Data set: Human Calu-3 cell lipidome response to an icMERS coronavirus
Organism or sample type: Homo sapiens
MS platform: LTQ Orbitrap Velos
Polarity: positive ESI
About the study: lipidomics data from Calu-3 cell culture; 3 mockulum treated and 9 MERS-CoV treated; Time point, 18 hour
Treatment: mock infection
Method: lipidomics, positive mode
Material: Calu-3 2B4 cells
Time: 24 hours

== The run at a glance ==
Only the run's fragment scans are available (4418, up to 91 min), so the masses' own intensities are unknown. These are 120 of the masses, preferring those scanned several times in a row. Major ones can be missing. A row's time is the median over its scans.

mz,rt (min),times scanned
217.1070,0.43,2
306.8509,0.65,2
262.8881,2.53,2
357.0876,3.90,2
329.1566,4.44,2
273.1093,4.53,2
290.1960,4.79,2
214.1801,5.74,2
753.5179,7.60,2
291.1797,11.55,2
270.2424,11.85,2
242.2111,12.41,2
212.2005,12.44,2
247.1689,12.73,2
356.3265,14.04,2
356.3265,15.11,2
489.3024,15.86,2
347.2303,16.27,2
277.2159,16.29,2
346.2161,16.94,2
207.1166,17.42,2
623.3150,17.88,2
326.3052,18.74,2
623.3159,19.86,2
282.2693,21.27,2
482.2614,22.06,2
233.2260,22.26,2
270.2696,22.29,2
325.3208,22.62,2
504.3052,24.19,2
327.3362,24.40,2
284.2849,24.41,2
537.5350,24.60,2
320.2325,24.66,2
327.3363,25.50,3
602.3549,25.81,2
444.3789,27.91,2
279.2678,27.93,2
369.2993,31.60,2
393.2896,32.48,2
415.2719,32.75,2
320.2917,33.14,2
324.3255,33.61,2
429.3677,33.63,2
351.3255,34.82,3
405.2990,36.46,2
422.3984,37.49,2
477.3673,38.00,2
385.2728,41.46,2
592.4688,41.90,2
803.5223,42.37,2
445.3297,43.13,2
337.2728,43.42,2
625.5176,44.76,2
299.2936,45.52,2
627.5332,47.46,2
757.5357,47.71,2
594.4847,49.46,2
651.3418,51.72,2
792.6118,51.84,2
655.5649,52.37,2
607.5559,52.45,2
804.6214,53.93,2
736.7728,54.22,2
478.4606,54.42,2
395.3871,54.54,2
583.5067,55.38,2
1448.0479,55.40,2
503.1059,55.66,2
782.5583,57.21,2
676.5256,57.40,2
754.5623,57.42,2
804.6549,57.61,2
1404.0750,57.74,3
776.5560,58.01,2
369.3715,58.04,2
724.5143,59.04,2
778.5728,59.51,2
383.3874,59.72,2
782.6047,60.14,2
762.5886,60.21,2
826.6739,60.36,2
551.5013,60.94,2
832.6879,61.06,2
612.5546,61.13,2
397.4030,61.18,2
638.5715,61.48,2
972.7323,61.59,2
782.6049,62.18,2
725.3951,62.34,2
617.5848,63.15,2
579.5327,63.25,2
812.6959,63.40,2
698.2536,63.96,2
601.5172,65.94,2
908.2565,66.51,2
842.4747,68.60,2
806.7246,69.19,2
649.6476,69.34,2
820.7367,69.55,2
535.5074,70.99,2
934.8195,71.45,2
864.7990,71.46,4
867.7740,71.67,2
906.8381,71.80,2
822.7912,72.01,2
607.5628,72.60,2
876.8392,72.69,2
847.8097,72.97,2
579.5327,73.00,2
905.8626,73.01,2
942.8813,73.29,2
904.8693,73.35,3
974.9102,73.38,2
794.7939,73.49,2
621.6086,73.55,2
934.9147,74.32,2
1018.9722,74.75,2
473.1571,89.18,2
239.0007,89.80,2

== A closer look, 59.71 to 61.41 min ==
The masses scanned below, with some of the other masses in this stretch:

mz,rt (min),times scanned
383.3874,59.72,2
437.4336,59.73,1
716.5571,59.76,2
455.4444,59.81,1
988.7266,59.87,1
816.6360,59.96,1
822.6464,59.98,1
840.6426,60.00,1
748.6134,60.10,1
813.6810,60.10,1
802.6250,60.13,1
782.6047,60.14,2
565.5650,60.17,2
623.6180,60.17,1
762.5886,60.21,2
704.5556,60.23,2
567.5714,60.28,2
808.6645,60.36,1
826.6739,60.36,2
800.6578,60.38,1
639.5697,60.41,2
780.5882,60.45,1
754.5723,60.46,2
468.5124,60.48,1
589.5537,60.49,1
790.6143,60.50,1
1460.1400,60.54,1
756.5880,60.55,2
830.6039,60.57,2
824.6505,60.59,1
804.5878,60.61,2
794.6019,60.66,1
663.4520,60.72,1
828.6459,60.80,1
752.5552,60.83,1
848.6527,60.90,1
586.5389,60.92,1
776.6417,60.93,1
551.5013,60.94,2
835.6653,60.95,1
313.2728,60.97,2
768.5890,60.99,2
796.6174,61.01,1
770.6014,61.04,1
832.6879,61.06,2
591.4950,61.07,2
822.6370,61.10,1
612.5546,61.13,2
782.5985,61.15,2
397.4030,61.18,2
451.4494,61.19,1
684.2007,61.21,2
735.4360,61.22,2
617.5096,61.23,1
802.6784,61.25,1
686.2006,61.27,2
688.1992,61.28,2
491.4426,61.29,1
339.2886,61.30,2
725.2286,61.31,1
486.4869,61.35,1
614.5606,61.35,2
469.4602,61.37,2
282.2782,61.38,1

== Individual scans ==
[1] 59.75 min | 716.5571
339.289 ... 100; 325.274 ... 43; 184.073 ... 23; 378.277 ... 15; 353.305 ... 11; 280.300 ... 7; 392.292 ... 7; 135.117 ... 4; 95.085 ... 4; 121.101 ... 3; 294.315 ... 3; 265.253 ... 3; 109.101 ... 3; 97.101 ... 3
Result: Ion C40H79NO7P+, likely [M+H]+ of C40H78NO7P; structure open. Confidence 0.99. Likely class: Glycerophospholipids.
Fragment ions:
- 184.073 C5H15NO4P+
- 280.300 C19H38N+
- 325.274 C20H37O3+
- 339.289 C21H39O3+
- 353.305 C22H41O3+
- 378.277 C19H41NO4P+
- 392.292 C20H43NO4P+

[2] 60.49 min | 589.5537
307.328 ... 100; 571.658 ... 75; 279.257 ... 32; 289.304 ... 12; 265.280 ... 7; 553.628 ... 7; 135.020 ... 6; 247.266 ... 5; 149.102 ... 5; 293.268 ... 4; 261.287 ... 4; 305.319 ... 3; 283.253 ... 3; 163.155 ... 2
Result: The ion is C39H73O3+. A better scan would help confirm this. Much of the strong signal is not assigned to this ion.

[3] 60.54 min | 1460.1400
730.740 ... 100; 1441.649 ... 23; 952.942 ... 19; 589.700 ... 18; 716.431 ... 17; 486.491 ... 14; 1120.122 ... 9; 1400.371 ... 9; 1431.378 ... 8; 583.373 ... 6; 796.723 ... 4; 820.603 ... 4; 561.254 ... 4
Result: Tentative composition C82H161N2O14P2+. This ion alone may not settle the call. Much of the strong signal is not assigned to this ion.

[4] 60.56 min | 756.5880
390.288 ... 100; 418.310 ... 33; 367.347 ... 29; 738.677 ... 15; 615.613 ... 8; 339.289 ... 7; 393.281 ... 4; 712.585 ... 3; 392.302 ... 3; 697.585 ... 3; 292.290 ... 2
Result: The ion is C43H83NO7P+. Confidence 0.97. Likely class: Glycerophospholipids. A better scan would help confirm this.
Fragment ions:
- 339.289 C21H39O3+

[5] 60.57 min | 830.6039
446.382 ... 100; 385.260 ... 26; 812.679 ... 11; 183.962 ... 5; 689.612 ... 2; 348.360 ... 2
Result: Tentative composition C49H85NO7P+.

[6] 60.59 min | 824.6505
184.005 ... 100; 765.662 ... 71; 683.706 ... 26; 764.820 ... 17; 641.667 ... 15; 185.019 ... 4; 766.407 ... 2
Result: The ion is C48H91NO7P+. A better scan would help confirm this.

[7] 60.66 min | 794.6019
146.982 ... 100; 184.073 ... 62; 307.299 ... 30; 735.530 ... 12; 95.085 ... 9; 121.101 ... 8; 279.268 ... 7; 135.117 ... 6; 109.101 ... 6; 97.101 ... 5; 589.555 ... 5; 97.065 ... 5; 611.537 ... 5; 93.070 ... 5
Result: A weak lead: PC O-36:2, C44H86NO7P, [M+Na]+. Confidence 0.65.
Fragment ions:
- 93.070 C7H9+
- 95.085 C7H11+
- 97.065 C6H9O+
- 97.101 C7H13+
- 109.101 C8H13+
- 121.101 C9H13+
- 135.117 C10H15+
- 146.982 C2H5NaO4P+
- 279.268 C19H35O+
- 307.299 C21H39O+
- 735.530 C41H77NaO7P+

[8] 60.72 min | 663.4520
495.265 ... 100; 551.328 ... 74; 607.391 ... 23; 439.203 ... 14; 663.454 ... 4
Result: [M+H]+ of C42H63O4P; probably Tris(2,4-di-tert-butylphenyl)phosphate, CC(C)(C)c1ccc(OP(=O)(Oc2ccc(C(C)(C)C)cc2C(C)(C)C)Oc2ccc(C(C)(C)C)cc2C(C)(C)C)c(C(C)(C)C)c1 or a near isomer. Confidence 0.75. Likely class: Organic phosphoric acids and derivatives.
Fragment ions:
- 439.203 C26H32O4P+
- 495.265 C30H40O4P+
- 551.328 C34H48O4P+
- 607.391 C38H56O4P+
- 663.454 precursor
Structure candidates for C42H63O4P [M+H]+, most likely first:
- 0.40 Tris(2,4-di-tert-butylphenyl)phosphate, CC(C)(C)c1ccc(OP(=O)(Oc2ccc(C(C)(C)C)cc2C(C)(C)C)Oc2ccc(C(C)(C)C)cc2C(C)(C)C)c(C(C)(C)C)c1
- 0.04 tris(3,5-ditert-butylphenyl) phosphate, CC(C)(C)c1cc(OP(=O)(Oc2cc(C(C)(C)C)cc(C(C)(C)C)c2)Oc2cc(C(C)(C)C)cc(C(C)(C)C)c2)cc(C(C)(C)C)c1
- 0.56 something else

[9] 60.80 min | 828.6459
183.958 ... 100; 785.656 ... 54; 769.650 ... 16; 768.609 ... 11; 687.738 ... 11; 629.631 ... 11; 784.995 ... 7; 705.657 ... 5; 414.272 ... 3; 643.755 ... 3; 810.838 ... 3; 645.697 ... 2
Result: Tentative composition C47H91NO8P+. A better scan would help confirm this. Much of the strong signal is not assigned to this ion.

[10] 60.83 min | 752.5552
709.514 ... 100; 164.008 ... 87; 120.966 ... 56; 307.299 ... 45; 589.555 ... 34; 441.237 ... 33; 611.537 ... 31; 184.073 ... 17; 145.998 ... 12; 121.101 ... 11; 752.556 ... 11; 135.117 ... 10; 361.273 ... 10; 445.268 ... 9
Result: Precursor loses C2H8NO4P to 611.537. Low-mass fragments fit 135.117 C10H15+, 121.101 C9H13+.

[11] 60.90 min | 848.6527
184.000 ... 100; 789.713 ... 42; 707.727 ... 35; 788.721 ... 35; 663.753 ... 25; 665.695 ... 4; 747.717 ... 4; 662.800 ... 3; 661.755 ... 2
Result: Tentative composition C50H91NO7P+. A better scan would help confirm this.

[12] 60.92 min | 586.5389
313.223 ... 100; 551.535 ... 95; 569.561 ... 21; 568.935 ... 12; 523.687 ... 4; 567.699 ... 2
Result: Tentative composition C35H72NO5+. Much of the strong signal is not assigned to this ion.

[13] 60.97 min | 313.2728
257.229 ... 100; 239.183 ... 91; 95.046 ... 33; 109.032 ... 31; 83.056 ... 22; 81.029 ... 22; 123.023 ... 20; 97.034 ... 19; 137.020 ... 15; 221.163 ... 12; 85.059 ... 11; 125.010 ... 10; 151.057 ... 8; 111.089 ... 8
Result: Tentative composition C19H37O3+. A better scan would help confirm this. Much of the strong signal is not assigned to this ion.

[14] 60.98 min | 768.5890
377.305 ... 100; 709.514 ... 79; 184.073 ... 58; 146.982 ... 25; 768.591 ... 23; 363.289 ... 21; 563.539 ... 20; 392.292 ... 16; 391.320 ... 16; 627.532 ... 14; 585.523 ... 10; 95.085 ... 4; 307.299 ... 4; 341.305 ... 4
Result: Tentative composition C44H83NO7P+. Confidence 0.81. Likely class: Glycerophospholipids. A better scan would help confirm this.
Fragment ions:
- 95.085 C7H11+
- 184.073 C5H15NO4P+
- 307.299 C21H39O+
- 341.305 C21H41O3+
- 363.289 C23H39O3+
- 377.305 C24H41O3+
- 391.320 C25H43O3+
- 392.292 C20H43NO4P+
- 563.539 C37H71O3+
- 585.523 C39H69O3+
- 627.532 C41H71O4+
- 709.514 C41H74O7P+
- 768.591 precursor

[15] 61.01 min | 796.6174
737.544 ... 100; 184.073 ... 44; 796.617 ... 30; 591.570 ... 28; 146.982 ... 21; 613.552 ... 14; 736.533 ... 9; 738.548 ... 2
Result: Tentative composition C44H88NNaO7P+. Confidence 0.80. Likely class: Glycerophospholipids.
Fragment ions:
- 146.982 C2H5NaO4P+
- 737.544 C41H79NaO7P+
- 796.617 precursor

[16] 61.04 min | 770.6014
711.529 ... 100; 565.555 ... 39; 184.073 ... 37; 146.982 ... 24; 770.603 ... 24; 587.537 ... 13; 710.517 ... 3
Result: Tentative composition C42H86NNaO7P+. Confidence 0.81. Likely class: Glycerophospholipids.
Fragment ions:
- 146.982 C2H5NaO4P+
- 565.555 C37H73O3+
- 711.529 C39H77NaO7P+
- 770.603 precursor

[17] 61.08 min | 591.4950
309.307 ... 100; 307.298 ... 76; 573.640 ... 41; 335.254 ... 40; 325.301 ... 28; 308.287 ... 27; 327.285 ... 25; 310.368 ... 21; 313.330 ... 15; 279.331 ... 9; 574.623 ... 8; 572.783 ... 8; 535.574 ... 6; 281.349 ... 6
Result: The ion is C35H68NaO5+. A better scan would help confirm this.

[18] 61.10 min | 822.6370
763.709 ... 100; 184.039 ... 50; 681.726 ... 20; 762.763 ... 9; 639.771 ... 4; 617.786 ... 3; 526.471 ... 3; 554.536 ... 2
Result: Tentative composition C48H89NO7P+. A better scan would help confirm this. Much of the strong signal is not assigned to this ion.

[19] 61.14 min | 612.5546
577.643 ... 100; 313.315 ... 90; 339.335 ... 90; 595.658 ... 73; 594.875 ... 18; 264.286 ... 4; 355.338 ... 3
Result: Tentative composition C37H74NO5+. A better scan would help confirm this. Much of the strong signal is not assigned to this ion.

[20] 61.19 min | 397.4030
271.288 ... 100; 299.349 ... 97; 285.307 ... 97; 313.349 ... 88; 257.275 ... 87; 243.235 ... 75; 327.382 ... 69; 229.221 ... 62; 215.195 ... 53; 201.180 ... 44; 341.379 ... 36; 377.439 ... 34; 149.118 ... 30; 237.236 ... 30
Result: Tentative composition C26H53O2+. Much of the strong signal is not assigned to this ion.

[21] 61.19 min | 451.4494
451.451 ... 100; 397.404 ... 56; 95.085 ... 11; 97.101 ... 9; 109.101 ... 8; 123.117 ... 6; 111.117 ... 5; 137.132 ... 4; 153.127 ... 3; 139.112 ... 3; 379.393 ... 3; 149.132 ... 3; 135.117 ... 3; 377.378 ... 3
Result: Tentative composition C30H59O2+. This ion alone may not settle the call. Confidence 0.65.
Fragment ions:
- 95.085 C7H11+
- 97.101 C7H13+
- 109.101 C8H13+
- 111.117 C8H15+
- 123.117 C9H15+
- 135.117 C10H15+
- 137.132 C10H17+
- 139.112 C9H15O+
- 149.132 C11H17+
- 153.127 C10H17O+
- 377.378 C26H49O+
- 379.393 C26H51O+
- 397.404 C26H53O2+
- 451.451 precursor

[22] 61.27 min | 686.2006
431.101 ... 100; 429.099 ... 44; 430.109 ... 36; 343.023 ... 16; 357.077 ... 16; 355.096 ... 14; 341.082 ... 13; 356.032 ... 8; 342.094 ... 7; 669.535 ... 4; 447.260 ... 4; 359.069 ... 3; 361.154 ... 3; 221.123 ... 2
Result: Likely siloxane background ion. A better scan would help confirm this. Confidence 0.93.

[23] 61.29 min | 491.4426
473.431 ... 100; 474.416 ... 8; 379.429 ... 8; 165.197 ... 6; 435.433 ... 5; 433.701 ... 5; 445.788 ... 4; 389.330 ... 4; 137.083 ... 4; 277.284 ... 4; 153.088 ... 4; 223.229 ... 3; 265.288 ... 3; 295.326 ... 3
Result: Tentative composition C30H60NaO3+. This ion alone may not settle the call. Confidence 0.81.
Fragment ions:
- 379.429 C27H55+
- 473.431 C30H58NaO2+

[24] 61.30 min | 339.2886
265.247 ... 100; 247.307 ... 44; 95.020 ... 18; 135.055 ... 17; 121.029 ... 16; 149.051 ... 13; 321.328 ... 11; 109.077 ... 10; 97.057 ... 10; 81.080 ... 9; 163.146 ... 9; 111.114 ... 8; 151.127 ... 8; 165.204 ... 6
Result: Tentative composition C21H39O3+. A better scan would help confirm this. Much of the strong signal is not assigned to this ion.

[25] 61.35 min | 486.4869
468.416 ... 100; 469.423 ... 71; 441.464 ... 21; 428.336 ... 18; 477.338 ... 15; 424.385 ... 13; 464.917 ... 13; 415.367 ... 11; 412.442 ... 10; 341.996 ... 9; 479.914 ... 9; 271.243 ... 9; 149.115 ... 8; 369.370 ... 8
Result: Tentative composition C30H64NO3+. Much of the strong signal is not assigned to this ion.

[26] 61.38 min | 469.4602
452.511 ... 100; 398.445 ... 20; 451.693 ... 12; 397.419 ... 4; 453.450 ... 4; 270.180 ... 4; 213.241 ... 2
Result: Tentative composition C30H61O3+. A better scan would help confirm this. Much of the strong signal is not assigned to this ion.

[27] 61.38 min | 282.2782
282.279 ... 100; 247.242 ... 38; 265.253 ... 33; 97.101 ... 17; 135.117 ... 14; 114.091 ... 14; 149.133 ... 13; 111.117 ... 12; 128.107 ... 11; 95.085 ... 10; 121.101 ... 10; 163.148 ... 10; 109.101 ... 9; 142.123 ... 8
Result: A weak lead: FA 18:1 amide, C18H35NO, [M+H]+. Confidence 0.61.
Fragment ions:
- 95.085 C7H11+
- 97.101 C7H13+
- 109.101 C8H13+
- 111.117 C8H15+
- 114.091 C6H12NO+
- 121.101 C9H13+
- 128.107 C7H14NO+
- 135.117 C10H15+
- 142.123 C8H16NO+
- 149.133 C11H17+
- 247.242 C18H31+
- 265.253 C18H33O+
- 282.279 precursor

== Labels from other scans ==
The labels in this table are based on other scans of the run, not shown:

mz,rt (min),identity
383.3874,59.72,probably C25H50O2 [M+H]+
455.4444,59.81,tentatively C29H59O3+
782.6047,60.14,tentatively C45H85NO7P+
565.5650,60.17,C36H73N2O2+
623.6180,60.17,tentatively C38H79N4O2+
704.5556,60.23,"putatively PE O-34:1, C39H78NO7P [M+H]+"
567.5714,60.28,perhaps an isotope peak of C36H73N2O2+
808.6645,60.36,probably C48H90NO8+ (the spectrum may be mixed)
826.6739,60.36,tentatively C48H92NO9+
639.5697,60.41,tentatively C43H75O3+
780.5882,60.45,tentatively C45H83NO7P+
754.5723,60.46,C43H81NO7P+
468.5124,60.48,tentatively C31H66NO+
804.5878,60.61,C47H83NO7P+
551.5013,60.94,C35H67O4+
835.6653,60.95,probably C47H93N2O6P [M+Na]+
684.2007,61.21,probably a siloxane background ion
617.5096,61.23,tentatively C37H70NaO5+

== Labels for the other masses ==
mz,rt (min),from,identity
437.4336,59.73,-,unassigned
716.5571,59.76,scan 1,probably C40H78NO7P [M+H]+
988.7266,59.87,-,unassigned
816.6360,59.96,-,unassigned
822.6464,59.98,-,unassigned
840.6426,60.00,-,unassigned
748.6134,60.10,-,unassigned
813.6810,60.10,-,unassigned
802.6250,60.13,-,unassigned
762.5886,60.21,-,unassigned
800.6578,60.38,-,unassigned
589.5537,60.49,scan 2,probably C39H73O3+ (the spectrum may be mixed)
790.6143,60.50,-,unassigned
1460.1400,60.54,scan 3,tentatively C82H161N2O14P2+ (the spectrum may be mixed)
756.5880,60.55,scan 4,probably C43H83NO7P+
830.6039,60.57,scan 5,tentatively C49H85NO7P+
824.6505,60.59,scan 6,probably C48H91NO7P+
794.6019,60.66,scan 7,"tentatively PC O-36:2, C44H86NO7P [M+Na]+"
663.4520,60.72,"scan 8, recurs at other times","likely Tris(2,4-di-tert-butylphenyl)phosphate or an isomer, C42H63O4P [M+H]+, usually a lab contaminant (perhaps background, or a peak's tail)"
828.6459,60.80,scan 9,tentatively C47H91NO8P+ (the spectrum may be mixed)
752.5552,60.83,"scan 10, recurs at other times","unassigned (perhaps background, or a peak's tail)"
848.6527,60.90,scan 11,tentatively C50H91NO7P+
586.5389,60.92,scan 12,tentatively C35H72NO5+ (the spectrum may be mixed)
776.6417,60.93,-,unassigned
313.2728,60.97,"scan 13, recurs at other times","tentatively C19H37O3+ (the spectrum may be mixed) (perhaps background, or a peak's tail)"
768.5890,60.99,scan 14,tentatively C44H83NO7P+
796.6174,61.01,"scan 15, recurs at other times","tentatively C44H88NNaO7P+ (perhaps background, or a peak's tail)"
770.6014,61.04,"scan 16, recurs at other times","tentatively C42H86NNaO7P+ (perhaps background, or a peak's tail)"
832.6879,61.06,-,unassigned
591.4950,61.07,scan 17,probably C35H68NaO5+
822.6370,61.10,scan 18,tentatively C48H89NO7P+ (the spectrum may be mixed)
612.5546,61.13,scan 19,tentatively C37H74NO5+ (the spectrum may be mixed)
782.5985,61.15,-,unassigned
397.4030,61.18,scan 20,tentatively C26H53O2+ (the spectrum may be mixed)
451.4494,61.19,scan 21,tentatively C30H59O2+
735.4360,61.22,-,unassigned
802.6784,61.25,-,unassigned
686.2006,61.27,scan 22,probably a siloxane background ion
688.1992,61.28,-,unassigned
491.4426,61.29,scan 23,tentatively C30H60NaO3+
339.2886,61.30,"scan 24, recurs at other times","tentatively C21H39O3+ (the spectrum may be mixed) (perhaps background, or a peak's tail)"
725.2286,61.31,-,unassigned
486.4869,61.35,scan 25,tentatively C30H64NO3+ (the spectrum may be mixed)
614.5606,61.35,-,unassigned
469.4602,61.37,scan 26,tentatively C30H61O3+ (the spectrum may be mixed)
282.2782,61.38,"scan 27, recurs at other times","tentatively FA 18:1 amide, C18H35NO [M+H]+, usually a lab contaminant (perhaps background, or a peak's tail)"